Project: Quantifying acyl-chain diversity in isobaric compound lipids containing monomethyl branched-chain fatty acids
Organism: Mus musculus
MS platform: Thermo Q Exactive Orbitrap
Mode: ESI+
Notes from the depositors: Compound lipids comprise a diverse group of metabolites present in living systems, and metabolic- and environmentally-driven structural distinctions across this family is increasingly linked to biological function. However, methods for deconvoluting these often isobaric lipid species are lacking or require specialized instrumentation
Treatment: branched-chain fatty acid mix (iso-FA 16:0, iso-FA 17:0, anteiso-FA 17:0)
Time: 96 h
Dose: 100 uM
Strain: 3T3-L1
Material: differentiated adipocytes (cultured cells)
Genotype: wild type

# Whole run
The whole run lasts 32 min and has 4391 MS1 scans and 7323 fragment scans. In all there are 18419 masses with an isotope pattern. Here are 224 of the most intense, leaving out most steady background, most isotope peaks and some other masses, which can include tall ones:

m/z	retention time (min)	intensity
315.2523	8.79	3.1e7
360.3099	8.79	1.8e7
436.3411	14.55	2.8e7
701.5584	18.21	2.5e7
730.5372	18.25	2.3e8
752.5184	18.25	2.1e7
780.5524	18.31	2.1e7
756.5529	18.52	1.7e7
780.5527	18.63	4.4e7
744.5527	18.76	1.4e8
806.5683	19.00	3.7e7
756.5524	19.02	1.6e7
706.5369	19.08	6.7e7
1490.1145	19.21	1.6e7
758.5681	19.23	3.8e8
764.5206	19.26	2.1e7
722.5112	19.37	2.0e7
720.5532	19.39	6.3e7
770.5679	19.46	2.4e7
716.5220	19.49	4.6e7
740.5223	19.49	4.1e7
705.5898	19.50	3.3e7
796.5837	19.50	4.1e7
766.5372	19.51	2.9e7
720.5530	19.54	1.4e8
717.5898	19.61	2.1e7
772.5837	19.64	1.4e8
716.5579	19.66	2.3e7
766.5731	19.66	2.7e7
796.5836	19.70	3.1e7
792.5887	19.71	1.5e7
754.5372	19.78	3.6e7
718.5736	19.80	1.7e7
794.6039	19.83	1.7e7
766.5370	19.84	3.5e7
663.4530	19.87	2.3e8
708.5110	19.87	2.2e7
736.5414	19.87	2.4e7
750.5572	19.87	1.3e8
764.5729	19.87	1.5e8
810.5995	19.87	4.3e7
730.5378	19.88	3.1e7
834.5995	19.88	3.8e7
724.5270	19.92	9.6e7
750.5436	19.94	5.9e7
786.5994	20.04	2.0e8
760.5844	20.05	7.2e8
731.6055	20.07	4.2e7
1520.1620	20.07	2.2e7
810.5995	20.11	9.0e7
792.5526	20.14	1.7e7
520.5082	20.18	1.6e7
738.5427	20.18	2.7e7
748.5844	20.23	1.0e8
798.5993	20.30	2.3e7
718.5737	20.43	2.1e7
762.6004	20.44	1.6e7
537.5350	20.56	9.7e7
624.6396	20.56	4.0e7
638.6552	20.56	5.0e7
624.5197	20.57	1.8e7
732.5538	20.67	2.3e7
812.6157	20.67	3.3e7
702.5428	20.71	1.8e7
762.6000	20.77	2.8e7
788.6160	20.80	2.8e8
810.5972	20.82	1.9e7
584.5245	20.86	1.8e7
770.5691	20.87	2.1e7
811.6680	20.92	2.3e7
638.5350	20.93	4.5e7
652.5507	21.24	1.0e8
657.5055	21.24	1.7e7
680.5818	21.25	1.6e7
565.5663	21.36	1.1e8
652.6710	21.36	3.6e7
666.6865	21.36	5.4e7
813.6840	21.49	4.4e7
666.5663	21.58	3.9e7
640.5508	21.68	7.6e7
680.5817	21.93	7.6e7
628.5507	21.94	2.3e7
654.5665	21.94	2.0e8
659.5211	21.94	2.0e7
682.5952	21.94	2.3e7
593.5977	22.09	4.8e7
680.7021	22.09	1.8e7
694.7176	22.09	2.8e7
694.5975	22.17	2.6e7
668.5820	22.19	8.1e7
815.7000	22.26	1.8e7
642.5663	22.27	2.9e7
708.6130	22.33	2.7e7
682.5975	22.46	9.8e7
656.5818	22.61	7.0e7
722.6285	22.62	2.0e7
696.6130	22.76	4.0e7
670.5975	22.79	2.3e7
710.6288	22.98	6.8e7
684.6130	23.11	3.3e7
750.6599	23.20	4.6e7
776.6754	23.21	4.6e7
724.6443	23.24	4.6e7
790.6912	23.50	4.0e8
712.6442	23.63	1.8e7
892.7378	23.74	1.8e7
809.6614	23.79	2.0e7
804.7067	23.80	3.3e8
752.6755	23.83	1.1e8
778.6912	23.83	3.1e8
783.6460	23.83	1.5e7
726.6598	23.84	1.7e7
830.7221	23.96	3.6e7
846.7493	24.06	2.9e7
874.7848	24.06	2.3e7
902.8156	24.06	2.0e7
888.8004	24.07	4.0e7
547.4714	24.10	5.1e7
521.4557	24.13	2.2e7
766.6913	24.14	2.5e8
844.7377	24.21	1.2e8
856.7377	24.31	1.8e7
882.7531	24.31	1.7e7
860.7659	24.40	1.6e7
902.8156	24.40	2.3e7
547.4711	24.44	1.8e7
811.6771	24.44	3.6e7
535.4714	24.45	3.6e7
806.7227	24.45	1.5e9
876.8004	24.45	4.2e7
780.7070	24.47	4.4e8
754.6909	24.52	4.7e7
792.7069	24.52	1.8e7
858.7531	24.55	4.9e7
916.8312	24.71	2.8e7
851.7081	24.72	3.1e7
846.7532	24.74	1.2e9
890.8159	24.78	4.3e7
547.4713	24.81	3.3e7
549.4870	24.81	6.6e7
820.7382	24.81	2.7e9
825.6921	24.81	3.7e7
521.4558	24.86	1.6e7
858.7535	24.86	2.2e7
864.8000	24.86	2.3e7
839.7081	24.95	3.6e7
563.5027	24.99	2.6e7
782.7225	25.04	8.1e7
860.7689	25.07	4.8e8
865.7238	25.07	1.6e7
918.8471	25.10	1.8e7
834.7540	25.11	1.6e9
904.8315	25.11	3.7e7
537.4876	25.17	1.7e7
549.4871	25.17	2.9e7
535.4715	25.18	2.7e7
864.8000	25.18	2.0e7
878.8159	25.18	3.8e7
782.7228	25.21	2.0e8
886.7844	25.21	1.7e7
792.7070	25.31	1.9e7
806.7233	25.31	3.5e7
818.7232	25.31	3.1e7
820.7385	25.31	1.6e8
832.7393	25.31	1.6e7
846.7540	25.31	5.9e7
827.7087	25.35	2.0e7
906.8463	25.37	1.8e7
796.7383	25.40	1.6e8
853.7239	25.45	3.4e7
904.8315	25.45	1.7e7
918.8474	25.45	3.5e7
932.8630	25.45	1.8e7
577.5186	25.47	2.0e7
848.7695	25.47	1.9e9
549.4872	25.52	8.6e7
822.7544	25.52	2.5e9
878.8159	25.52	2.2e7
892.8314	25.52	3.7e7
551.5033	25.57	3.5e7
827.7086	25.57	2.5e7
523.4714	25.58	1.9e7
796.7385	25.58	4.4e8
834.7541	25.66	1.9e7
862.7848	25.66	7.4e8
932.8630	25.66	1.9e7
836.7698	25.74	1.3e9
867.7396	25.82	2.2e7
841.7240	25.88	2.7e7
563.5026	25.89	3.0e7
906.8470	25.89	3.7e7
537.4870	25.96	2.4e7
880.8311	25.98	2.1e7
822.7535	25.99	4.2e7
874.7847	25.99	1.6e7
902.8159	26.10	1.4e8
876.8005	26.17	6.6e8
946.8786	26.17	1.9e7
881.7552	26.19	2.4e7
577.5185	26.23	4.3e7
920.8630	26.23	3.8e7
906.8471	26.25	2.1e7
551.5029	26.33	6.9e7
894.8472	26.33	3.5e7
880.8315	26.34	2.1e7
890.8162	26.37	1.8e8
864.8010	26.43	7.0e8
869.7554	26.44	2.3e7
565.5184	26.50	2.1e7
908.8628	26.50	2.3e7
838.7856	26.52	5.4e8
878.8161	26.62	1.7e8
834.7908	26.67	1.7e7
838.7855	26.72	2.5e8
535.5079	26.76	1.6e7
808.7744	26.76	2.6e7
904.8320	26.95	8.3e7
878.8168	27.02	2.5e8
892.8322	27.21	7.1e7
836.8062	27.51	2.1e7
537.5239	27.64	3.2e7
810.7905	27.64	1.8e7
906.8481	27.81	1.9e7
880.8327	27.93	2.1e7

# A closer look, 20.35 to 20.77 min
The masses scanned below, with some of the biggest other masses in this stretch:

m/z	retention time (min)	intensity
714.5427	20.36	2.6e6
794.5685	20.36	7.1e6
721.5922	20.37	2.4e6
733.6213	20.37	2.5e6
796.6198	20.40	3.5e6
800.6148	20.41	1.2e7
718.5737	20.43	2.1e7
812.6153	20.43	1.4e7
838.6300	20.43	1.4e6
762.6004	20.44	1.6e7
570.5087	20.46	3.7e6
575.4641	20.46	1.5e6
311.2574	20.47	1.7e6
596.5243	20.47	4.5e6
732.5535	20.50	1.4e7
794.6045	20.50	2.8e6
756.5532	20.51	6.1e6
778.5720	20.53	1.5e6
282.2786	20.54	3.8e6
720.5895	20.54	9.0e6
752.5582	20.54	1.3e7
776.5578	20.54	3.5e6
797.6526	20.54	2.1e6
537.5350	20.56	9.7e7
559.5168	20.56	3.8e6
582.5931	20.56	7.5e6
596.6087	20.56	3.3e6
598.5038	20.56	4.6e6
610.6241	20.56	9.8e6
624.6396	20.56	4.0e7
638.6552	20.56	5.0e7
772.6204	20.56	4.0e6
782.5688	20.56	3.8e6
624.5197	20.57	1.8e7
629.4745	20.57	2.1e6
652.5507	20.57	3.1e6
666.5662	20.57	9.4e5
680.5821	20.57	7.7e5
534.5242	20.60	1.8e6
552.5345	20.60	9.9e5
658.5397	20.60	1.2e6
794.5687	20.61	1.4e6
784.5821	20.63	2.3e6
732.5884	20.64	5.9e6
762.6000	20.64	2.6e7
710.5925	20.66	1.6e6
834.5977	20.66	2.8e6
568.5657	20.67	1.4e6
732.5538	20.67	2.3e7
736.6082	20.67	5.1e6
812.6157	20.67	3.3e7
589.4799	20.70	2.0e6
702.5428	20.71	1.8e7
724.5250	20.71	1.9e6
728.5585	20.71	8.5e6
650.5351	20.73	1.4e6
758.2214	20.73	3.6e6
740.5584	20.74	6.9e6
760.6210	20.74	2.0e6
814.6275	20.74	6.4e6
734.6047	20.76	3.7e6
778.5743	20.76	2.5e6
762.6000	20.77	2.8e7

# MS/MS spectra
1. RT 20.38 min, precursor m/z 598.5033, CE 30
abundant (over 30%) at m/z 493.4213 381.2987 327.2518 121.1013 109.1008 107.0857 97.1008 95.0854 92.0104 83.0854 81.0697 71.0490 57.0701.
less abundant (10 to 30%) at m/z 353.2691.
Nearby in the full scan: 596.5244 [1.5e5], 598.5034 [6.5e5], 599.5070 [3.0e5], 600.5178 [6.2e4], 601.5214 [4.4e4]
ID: Likely formula C35H64O6 ([M+NH4]+, ion C35H68NO6+). (p = 0.96).
Assigned peaks: m/z 57.0701 C4H9+; m/z 71.0490 C4H7O+; m/z 81.0697 C6H9+; m/z 83.0854 C6H11+; m/z 95.0854 C7H11+; m/z 97.1008 C7H13+; m/z 107.0857 C8H11+; m/z 109.1008 C8H13+; m/z 121.1013 C9H13+; m/z 327.2518 C19H35O4+; m/z 381.2987 C23H41O4+

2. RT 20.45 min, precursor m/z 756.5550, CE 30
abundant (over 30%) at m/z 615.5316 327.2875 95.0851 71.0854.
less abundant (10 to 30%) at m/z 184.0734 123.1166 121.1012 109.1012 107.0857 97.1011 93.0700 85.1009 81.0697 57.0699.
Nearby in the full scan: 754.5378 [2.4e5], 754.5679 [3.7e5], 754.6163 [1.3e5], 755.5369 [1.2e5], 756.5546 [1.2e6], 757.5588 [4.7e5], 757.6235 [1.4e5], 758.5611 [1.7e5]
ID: Best ion formula, uncertain: C42H79NO8P+. (p = 0.86). Likely class: Glycerophospholipids. A better scan would help confirm this.
Assigned peaks: m/z 57.0699 C4H9+; m/z 71.0854 C5H11+; m/z 81.0697 C6H9+; m/z 85.1009 C6H13+; m/z 93.0700 C7H9+; m/z 95.0851 C7H11+; m/z 97.1011 C7H13+; m/z 107.0857 C8H11+; m/z 109.1012 C8H13+; m/z 121.1012 C9H13+; m/z 123.1166 C9H15+; m/z 184.0734 C5H15NO4P+; m/z 327.2875 C20H39O3+; m/z 615.5316 C40H71O4+ (loss of C2H8NO4P)

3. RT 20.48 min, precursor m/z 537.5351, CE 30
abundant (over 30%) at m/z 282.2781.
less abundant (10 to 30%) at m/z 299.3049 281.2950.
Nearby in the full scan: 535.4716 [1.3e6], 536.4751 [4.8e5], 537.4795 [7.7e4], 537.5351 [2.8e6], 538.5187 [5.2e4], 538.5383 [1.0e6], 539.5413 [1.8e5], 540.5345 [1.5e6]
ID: Tentatively N-[2-(hexadecanoylamino)ethyl]hexadecanamide, CCCCCCCCCCCCCCCC(=O)NCCNC(=O)CCCCCCCCCCCCCCC or a related isomer (C34H68N2O2, [M+H]+). (p = 0.58).
Assigned peaks: m/z 281.2950 C18H37N2+; m/z 282.2781 C18H36NO+; m/z 299.3049 C18H39N2O+

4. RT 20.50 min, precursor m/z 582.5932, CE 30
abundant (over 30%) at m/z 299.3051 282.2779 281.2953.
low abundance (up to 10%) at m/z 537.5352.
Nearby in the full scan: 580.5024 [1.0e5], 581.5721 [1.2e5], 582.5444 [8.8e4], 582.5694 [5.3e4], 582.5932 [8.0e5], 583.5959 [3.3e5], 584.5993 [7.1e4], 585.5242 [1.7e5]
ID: Tentatively N-[2-(hexadecanoylamino)ethyl]octadecanamide, CCCCCCCCCCCCCCCCCC(=O)NCCNC(=O)CCCCCCCCCCCCCCC or a related isomer (C36H72N2O2, [M+NH4]+). (p = 0.65).
Assigned peaks: m/z 281.2953 C18H37N2+; m/z 282.2779 C18H36NO+; m/z 299.3051 C18H39N2O+; m/z 537.5352 C34H69N2O2+ (loss of C2H7N)

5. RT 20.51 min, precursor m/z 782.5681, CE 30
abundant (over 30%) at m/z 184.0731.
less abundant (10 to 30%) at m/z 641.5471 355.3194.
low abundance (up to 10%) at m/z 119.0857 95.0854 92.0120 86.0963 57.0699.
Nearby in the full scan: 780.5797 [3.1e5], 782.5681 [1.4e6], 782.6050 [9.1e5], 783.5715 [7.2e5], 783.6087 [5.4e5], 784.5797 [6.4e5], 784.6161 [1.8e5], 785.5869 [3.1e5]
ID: Best ion formula, uncertain: C44H81NO8P+. (p = 0.83).
Assigned peaks: m/z 57.0699 C4H9+; m/z 86.0963 C5H12N+; m/z 95.0854 C7H11+; m/z 119.0857 C9H11+; m/z 184.0731 C5H15NO4P+; m/z 355.3194 C22H43O3+; m/z 641.5471 C42H73O4+ (loss of C2H8NO4P)

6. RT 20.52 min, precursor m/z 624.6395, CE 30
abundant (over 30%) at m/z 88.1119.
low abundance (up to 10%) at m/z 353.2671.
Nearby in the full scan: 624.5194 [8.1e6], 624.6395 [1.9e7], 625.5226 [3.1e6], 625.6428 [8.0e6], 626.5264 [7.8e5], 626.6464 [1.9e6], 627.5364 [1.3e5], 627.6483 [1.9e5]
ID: Ranked ion formulas (unconfirmed): C39H82N3O2+ 0.46. By mass alone: 88.1119 C5H14N+.

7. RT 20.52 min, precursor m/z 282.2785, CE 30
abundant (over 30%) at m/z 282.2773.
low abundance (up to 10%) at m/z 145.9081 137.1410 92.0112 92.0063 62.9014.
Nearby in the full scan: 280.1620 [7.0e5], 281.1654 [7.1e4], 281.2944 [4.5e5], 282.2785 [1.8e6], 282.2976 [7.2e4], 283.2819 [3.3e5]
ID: Comes out with scan 3, whose fragments include this mass, so it may be a piece formed before the scan. From this scan alone: Best ion formula, uncertain: C18H36NO+. May be an in-source fragment.

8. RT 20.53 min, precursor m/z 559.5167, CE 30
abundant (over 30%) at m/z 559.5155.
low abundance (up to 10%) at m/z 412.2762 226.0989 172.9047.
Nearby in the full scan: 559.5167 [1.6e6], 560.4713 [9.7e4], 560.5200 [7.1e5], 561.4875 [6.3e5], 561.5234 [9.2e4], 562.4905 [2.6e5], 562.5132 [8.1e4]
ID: Appears at about the same time as scan 3, and the two masses fit one molecule, C34H68N2O2, as [M+H]+ there and [M+Na]+ here. So this ion is probably C34H68N2NaO2+.

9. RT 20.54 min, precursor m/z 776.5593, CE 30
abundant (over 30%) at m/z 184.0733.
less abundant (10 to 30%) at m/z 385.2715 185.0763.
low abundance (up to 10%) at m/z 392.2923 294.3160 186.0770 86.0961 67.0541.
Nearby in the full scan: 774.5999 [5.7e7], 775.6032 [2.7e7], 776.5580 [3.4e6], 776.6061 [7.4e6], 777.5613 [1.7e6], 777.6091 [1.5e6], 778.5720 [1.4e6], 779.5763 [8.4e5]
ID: Ion formula C45H79NO7P+; adduct and structure open. (p = 0.99).
Assigned peaks: m/z 67.0541 C5H7+; m/z 86.0961 C5H12N+; m/z 184.0733 C5H15NO4P+

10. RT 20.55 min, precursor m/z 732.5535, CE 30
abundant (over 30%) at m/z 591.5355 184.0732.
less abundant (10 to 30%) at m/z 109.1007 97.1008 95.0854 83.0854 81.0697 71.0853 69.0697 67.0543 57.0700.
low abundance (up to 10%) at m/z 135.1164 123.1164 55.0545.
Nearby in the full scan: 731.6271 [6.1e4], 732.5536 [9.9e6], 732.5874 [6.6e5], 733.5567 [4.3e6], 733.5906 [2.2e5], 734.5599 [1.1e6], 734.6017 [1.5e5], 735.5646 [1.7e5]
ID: Ion formula C40H79NO8P+; adduct and structure open. (p = 1.00).
Assigned peaks: m/z 55.0545 C4H7+; m/z 57.0700 C4H9+; m/z 67.0543 C5H7+; m/z 69.0697 C5H9+; m/z 71.0853 C5H11+; m/z 81.0697 C6H9+; m/z 83.0854 C6H11+; m/z 95.0854 C7H11+; m/z 97.1008 C7H13+; m/z 109.1007 C8H13+; m/z 123.1164 C9H15+; m/z 135.1164 C10H15+; m/z 184.0732 C5H15NO4P+

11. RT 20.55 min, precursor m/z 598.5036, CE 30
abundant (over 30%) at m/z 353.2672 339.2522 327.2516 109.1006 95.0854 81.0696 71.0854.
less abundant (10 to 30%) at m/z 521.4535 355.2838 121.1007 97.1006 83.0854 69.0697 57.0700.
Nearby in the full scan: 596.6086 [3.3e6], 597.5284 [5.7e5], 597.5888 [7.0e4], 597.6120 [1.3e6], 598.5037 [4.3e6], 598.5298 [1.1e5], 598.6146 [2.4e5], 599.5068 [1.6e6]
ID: Likely formula C35H64O6 ([M+NH4]+, ion C35H68NO6+). (p = 0.98).
Assigned peaks: m/z 57.0700 C4H9+; m/z 69.0697 C5H9+; m/z 71.0854 C5H11+; m/z 81.0696 C6H9+; m/z 83.0854 C6H11+; m/z 95.0854 C7H11+; m/z 97.1006 C7H13+; m/z 109.1006 C8H13+; m/z 121.1007 C9H13+; m/z 327.2516 C19H35O4+; m/z 339.2522 C20H35O4+; m/z 353.2672 C21H37O4+; m/z 355.2838 C21H39O4+; m/z 521.4535 C33H61O4+ (loss of C2H7NO2)

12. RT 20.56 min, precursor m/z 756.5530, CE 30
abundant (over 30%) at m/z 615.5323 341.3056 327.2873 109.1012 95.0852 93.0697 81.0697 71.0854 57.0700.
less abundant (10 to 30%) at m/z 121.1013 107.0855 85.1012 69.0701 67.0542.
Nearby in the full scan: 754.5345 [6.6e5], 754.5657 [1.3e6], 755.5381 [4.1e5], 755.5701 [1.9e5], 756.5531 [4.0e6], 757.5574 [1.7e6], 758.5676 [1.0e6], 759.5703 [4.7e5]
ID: Ion formula C42H79NO8P+; adduct and structure open. (p = 1.00).
Assigned peaks: m/z 57.0700 C4H9+; m/z 67.0542 C5H7+; m/z 69.0701 C5H9+; m/z 71.0854 C5H11+; m/z 81.0697 C6H9+; m/z 85.1012 C6H13+; m/z 93.0697 C7H9+; m/z 95.0852 C7H11+; m/z 107.0855 C8H11+; m/z 109.1012 C8H13+; m/z 121.1013 C9H13+; m/z 341.3056 C24H39N+•; m/z 615.5323 C40H71O4+ (loss of C2H8NO4P)

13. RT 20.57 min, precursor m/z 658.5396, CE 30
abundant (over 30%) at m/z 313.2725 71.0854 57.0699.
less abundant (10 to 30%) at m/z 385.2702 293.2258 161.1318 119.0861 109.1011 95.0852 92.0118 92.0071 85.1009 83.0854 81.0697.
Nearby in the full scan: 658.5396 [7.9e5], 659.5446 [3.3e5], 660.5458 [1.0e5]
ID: Best ion formula, uncertain: C41H72NO5+. (p = 0.70).
Assigned peaks: m/z 57.0699 C4H9+; m/z 71.0854 C5H11+; m/z 81.0697 C6H9+; m/z 83.0854 C6H11+; m/z 85.1009 C6H13+; m/z 95.0852 C7H11+; m/z 109.1011 C8H13+; m/z 119.0861 C9H11+; m/z 161.1318 C12H17+; m/z 293.2258 C22H29+; m/z 313.2725 C19H37O3+

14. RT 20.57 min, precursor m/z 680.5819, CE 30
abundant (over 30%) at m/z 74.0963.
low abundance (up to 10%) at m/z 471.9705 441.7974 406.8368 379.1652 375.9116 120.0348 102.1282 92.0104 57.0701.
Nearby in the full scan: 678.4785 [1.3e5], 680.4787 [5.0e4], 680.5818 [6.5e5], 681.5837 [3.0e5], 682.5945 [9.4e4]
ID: Ranked ion formulas (unconfirmed): C41H78NO6+ 0.68. By mass alone: 74.0963 C4H12N+.

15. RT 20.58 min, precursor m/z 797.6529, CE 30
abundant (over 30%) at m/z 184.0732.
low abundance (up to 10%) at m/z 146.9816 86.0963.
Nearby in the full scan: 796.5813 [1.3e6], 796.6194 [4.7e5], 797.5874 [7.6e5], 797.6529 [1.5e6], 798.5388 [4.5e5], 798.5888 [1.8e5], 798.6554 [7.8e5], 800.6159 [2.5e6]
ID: [M+H]+ of SM 41:3;O2, C46H89N2O6P. (p = 0.97).
Assigned peaks: m/z 86.0963 C5H12N+; m/z 184.0732 C5H15NO4P+

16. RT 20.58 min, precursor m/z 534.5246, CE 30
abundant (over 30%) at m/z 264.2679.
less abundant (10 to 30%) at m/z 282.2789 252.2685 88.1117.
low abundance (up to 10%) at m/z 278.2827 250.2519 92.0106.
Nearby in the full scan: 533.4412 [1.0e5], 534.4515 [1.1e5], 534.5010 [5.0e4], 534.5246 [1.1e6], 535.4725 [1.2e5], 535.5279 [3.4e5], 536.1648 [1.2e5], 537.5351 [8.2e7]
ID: The fragments point to ceramide: Cer 18:1;O2/17:0, C35H69NO3, [M+H-H2O]+.
Assigned peaks: m/z 88.1117 C5H14N+; m/z 250.2519 C17H32N+; m/z 252.2685 C17H34N+; m/z 264.2679 C18H34N+; m/z 278.2827 C19H36N+; m/z 282.2789 C18H36NO+

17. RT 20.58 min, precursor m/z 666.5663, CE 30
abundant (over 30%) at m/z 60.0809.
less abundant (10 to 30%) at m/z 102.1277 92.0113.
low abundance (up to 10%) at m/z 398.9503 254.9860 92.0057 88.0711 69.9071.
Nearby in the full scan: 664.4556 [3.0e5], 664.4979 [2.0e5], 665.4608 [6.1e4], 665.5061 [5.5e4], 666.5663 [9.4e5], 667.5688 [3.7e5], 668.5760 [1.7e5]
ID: By mass alone: 102.1277 C6H16N+, 60.0809 C3H10N+.

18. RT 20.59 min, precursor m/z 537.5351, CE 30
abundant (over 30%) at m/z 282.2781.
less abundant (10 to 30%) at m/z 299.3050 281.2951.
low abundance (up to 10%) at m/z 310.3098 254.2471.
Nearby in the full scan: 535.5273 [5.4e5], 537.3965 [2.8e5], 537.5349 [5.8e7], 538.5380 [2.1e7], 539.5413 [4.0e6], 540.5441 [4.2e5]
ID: Tentatively N-[2-(hexadecanoylamino)ethyl]hexadecanamide, CCCCCCCCCCCCCCCC(=O)NCCNC(=O)CCCCCCCCCCCCCCC or a related isomer (C34H68N2O2, [M+H]+). (p = 0.57).
Assigned peaks: m/z 254.2471 C16H32NO+; m/z 281.2951 C18H37N2+; m/z 282.2781 C18H36NO+; m/z 299.3050 C18H39N2O+; m/z 310.3098 C20H40NO+

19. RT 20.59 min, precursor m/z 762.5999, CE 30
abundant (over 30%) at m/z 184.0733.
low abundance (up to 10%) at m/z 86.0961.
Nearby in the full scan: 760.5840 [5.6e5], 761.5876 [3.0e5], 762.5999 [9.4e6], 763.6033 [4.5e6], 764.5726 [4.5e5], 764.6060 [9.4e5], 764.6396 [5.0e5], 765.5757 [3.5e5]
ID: [M+H]+ of PC 34:0, C42H84NO8P. (p = 0.94).
Assigned peaks: m/z 86.0961 C5H12N+; m/z 184.0733 C5H15NO4P+

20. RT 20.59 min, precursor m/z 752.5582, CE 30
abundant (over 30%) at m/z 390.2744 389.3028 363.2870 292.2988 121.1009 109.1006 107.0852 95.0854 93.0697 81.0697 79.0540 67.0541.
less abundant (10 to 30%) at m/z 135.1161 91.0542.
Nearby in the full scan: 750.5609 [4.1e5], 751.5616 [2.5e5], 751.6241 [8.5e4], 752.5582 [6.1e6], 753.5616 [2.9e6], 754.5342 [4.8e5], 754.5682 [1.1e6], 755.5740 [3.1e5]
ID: Ion formula C43H79NO7P+; adduct and structure open. (p = 0.97). Likely class: Glycerophospholipids.
Assigned peaks: m/z 67.0541 C5H7+; m/z 79.0540 C6H7+; m/z 81.0697 C6H9+; m/z 91.0542 C7H7+; m/z 93.0697 C7H9+; m/z 95.0854 C7H11+; m/z 107.0852 C8H11+; m/z 109.1006 C8H13+; m/z 121.1009 C9H13+; m/z 135.1161 C10H15+; m/z 292.2988 C20H38N+; m/z 389.3028 C25H41O3+; m/z 390.2744 C20H41NO4P+

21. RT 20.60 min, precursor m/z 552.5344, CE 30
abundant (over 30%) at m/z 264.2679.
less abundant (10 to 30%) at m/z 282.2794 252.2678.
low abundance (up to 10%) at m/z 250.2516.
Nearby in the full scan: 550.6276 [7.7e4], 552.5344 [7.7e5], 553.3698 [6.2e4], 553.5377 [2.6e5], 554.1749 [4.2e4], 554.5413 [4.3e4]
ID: The fragments point to ceramide: Cer 18:1;O2/17:0, C35H69NO3, [M+H]+. Double-bond positions are not determined.
Assigned peaks: m/z 250.2516 C17H32N+; m/z 252.2678 C17H34N+; m/z 264.2679 C18H34N+; m/z 282.2794 C18H36NO+

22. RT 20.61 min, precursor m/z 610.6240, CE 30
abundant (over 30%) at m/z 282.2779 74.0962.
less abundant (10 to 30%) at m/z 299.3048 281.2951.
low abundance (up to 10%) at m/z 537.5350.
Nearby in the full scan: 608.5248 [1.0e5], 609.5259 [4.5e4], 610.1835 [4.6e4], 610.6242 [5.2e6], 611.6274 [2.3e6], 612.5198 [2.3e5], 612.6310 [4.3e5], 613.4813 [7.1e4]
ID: Level 4: C38H79N3O2 | [M+H]+.
Assigned peaks: m/z 74.0962 C4H12N+; m/z 281.2951 C18H37N2+; m/z 282.2779 C18H36NO+; m/z 299.3048 C18H39N2O+; m/z 537.5350 C34H69N2O2+ (loss of C4H11N)

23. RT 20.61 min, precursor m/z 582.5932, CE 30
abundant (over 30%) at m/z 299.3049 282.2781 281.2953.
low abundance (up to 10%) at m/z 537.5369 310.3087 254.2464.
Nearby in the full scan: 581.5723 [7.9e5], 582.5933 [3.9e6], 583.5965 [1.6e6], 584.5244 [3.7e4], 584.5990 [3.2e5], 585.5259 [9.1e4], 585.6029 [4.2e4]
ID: Tentatively N-[2-(hexadecanoylamino)ethyl]octadecanamide, CCCCCCCCCCCCCCCCCC(=O)NCCNC(=O)CCCCCCCCCCCCCCC or a related isomer (C36H72N2O2, [M+NH4]+). (p = 0.64).
Assigned peaks: m/z 254.2464 C16H32NO+; m/z 281.2953 C18H37N2+; m/z 282.2781 C18H36NO+; m/z 299.3049 C18H39N2O+; m/z 310.3087 C20H40NO+

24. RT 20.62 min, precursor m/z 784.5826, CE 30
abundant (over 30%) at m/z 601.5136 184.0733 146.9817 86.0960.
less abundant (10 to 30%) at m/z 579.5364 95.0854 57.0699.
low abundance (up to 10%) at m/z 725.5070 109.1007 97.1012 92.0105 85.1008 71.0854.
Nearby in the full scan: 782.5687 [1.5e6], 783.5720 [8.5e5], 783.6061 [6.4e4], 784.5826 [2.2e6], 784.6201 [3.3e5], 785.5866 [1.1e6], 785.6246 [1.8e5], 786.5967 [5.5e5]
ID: Elutes with scan 19, and together they fit one molecule, C42H84NO8P, as [M+H]+ there and [M+Na]+ here. [M+Na]+ of C42H84NO8P. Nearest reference: PC 34:0; the fit is partial. Only the total of carbons and double bonds is known.
Assigned peaks: m/z 71.0854 C5H11+; m/z 85.1008 C6H13+; m/z 86.0960 C5H12N+; m/z 95.0854 C7H11+; m/z 97.1012 C7H13+; m/z 109.1007 C8H13+; m/z 146.9817 C2H5NaO4P+; m/z 579.5364 C40H69NO+•; m/z 601.5136 C37H70NaO4+ (loss of C5H14NO4P)

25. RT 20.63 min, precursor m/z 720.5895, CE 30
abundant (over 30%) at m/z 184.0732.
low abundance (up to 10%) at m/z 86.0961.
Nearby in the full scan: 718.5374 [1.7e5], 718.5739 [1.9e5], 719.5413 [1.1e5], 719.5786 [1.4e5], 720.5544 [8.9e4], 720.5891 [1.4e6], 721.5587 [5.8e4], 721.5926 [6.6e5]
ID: ether phosphatidylcholine; PC O-32:0; C40H82NO7P; [M+H]+.
Assigned peaks: m/z 86.0961 C5H12N+; m/z 184.0732 C5H15NO4P+

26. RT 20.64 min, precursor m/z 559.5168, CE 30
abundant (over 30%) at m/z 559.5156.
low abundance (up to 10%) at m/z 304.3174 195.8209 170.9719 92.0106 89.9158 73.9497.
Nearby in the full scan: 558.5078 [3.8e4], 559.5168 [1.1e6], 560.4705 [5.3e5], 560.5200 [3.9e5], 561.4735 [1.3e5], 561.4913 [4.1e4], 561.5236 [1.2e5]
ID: Appears at about the same time as scan 3, and together they fit one molecule, C34H68N2O2, as [M+H]+ there and [M+Na]+ here. The ion is then C34H68N2NaO2+.

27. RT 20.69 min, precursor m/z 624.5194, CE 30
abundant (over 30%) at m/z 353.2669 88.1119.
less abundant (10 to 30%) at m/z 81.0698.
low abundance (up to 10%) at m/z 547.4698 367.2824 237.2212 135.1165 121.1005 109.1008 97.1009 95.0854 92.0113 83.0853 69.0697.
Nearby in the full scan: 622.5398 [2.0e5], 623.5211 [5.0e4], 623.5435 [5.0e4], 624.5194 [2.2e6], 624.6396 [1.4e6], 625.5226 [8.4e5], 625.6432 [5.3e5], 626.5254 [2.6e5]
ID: Ion formula C37H70NO6+; adduct and structure open. (p = 0.93).
Assigned peaks: m/z 69.0697 C5H9+; m/z 81.0698 C6H9+; m/z 83.0853 C6H11+; m/z 95.0854 C7H11+; m/z 97.1009 C7H13+; m/z 109.1008 C8H13+; m/z 121.1005 C9H13+; m/z 135.1165 C10H15+; m/z 237.2212 C16H29O+; m/z 353.2669 C21H37O4+; m/z 367.2824 C22H39O4+; m/z 547.4698 C35H63O4+ (loss of C2H7NO2)

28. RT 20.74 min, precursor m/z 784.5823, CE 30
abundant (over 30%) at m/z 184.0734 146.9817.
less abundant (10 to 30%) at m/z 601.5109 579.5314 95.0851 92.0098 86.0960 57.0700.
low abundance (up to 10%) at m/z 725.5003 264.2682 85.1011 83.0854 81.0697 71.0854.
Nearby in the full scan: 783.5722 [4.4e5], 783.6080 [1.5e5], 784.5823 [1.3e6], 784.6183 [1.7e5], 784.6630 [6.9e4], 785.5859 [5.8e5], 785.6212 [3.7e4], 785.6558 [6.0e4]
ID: Elutes with scan 19, and together they fit one molecule, C42H84NO8P, as [M+H]+ there and [M+Na]+ here. C42H84NO8P, [M+Na]+: PC 34:0 or an isomer (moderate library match). Sum composition; the individual chains are not resolved.
Assigned peaks: m/z 71.0854 C5H11+; m/z 81.0697 C6H9+; m/z 83.0854 C6H11+; m/z 85.1011 C6H13+; m/z 86.0960 C5H12N+; m/z 95.0851 C7H11+; m/z 146.9817 C2H5NaO4P+

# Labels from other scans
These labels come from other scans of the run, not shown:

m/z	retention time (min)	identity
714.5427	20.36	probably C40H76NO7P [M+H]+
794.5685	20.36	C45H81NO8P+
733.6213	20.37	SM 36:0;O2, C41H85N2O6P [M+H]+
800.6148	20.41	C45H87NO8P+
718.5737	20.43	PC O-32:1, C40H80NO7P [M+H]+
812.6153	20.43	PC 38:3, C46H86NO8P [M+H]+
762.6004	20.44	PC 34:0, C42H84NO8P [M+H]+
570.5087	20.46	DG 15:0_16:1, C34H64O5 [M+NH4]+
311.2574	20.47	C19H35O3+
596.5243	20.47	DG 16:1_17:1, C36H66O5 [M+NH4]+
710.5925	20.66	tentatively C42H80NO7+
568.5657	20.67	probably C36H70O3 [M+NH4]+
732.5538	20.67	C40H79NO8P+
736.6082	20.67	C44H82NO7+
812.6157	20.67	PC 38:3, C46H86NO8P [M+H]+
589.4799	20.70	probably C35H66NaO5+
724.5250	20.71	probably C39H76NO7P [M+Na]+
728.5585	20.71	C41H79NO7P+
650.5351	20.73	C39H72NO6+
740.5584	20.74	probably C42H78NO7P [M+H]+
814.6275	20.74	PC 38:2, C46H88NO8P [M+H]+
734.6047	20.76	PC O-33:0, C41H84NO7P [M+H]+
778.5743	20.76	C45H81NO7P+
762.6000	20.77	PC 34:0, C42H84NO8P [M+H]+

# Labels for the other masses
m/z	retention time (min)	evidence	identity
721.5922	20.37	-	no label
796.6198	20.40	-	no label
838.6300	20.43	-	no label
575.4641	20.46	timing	probably [M+Na]+ of the molecule that gives 570.5087 (DG 15:0_16:1)
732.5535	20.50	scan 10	C40H79NO8P+
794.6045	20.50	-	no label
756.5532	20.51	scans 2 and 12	tentatively C42H79NO8P+
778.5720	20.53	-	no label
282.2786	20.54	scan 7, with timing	C18H36NO+, probably an in-source fragment of the molecule that gives 537.5350 (tentatively N-[2-(hexadecanoylamino)ethyl]hexadecanamide or an isomer), usually a lab contaminant
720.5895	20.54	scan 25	PC O-32:0, C40H82NO7P [M+H]+
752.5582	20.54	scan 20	C43H79NO7P+
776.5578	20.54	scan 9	C45H79NO7P+
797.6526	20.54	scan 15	SM 41:3;O2, C46H89N2O6P [M+H]+
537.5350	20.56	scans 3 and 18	tentatively N-[2-(hexadecanoylamino)ethyl]hexadecanamide or an isomer, C34H68N2O2 [M+H]+, usually a lab contaminant
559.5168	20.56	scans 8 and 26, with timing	probably [M+Na]+ of the molecule that gives 537.5350 (tentatively N-[2-(hexadecanoylamino)ethyl]hexadecanamide or an isomer), usually a lab contaminant
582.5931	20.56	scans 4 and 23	tentatively N-[2-(hexadecanoylamino)ethyl]octadecanamide or an isomer, C36H72N2O2 [M+NH4]+, usually a lab contaminant
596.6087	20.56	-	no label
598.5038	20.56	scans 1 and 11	probably C35H64O6 [M+NH4]+
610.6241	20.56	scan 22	probably C38H79N3O2 [M+H]+
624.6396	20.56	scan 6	no label
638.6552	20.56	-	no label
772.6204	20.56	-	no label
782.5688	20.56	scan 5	tentatively C44H81NO8P+
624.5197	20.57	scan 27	C37H70NO6+
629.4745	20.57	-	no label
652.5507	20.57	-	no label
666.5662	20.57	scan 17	no label
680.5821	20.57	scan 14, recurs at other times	no label (perhaps background, or a peak's tail)
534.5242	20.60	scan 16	Cer 18:1;O2/17:0, C35H69NO3 [M+H-H2O]+
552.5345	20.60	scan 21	Cer 18:1;O2/17:0, C35H69NO3 [M+H]+
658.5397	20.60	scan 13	tentatively C41H72NO5+
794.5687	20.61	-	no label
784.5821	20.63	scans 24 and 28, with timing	probably [M+Na]+ of the molecule that gives 762.6000 (PC 34:0)
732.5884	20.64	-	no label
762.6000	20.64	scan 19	PC 34:0, C42H84NO8P [M+H]+
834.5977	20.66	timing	probably [M+Na]+ of the molecule that gives 812.6157 (PC 38:3)
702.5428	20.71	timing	probably [M+H]+ of the molecule that gives 724.5250 (C39H76NO7P)
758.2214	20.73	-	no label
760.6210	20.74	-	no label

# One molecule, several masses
- At 20.46 min, 2 masses probably come from one molecule, DG 15:0_16:1 (C34H64O5): 570.5087 [M+NH4]+ and 575.4641 [M+Na]+.
- At 20.56 min, 3 masses probably come from one molecule, tentatively N-[2-(hexadecanoylamino)ethyl]hexadecanamide or an isomer (C34H68N2O2), usually a lab contaminant: 537.5350 [M+H]+, 559.5168 [M+Na]+ and 282.2786 fragment.
- At 20.64 min, 2 masses probably come from one molecule, PC 34:0 (C42H84NO8P): 762.6000 [M+H]+ and 784.5821 [M+Na]+.
- At 20.67 min, 2 masses probably come from one molecule, PC 38:3 (C46H86NO8P): 812.6157 [M+H]+ and 834.5977 [M+Na]+.
- At 20.71 min, 2 masses probably come from one molecule, C39H76NO7P: 724.5250 [M+Na]+ and 702.5428 [M+H]+.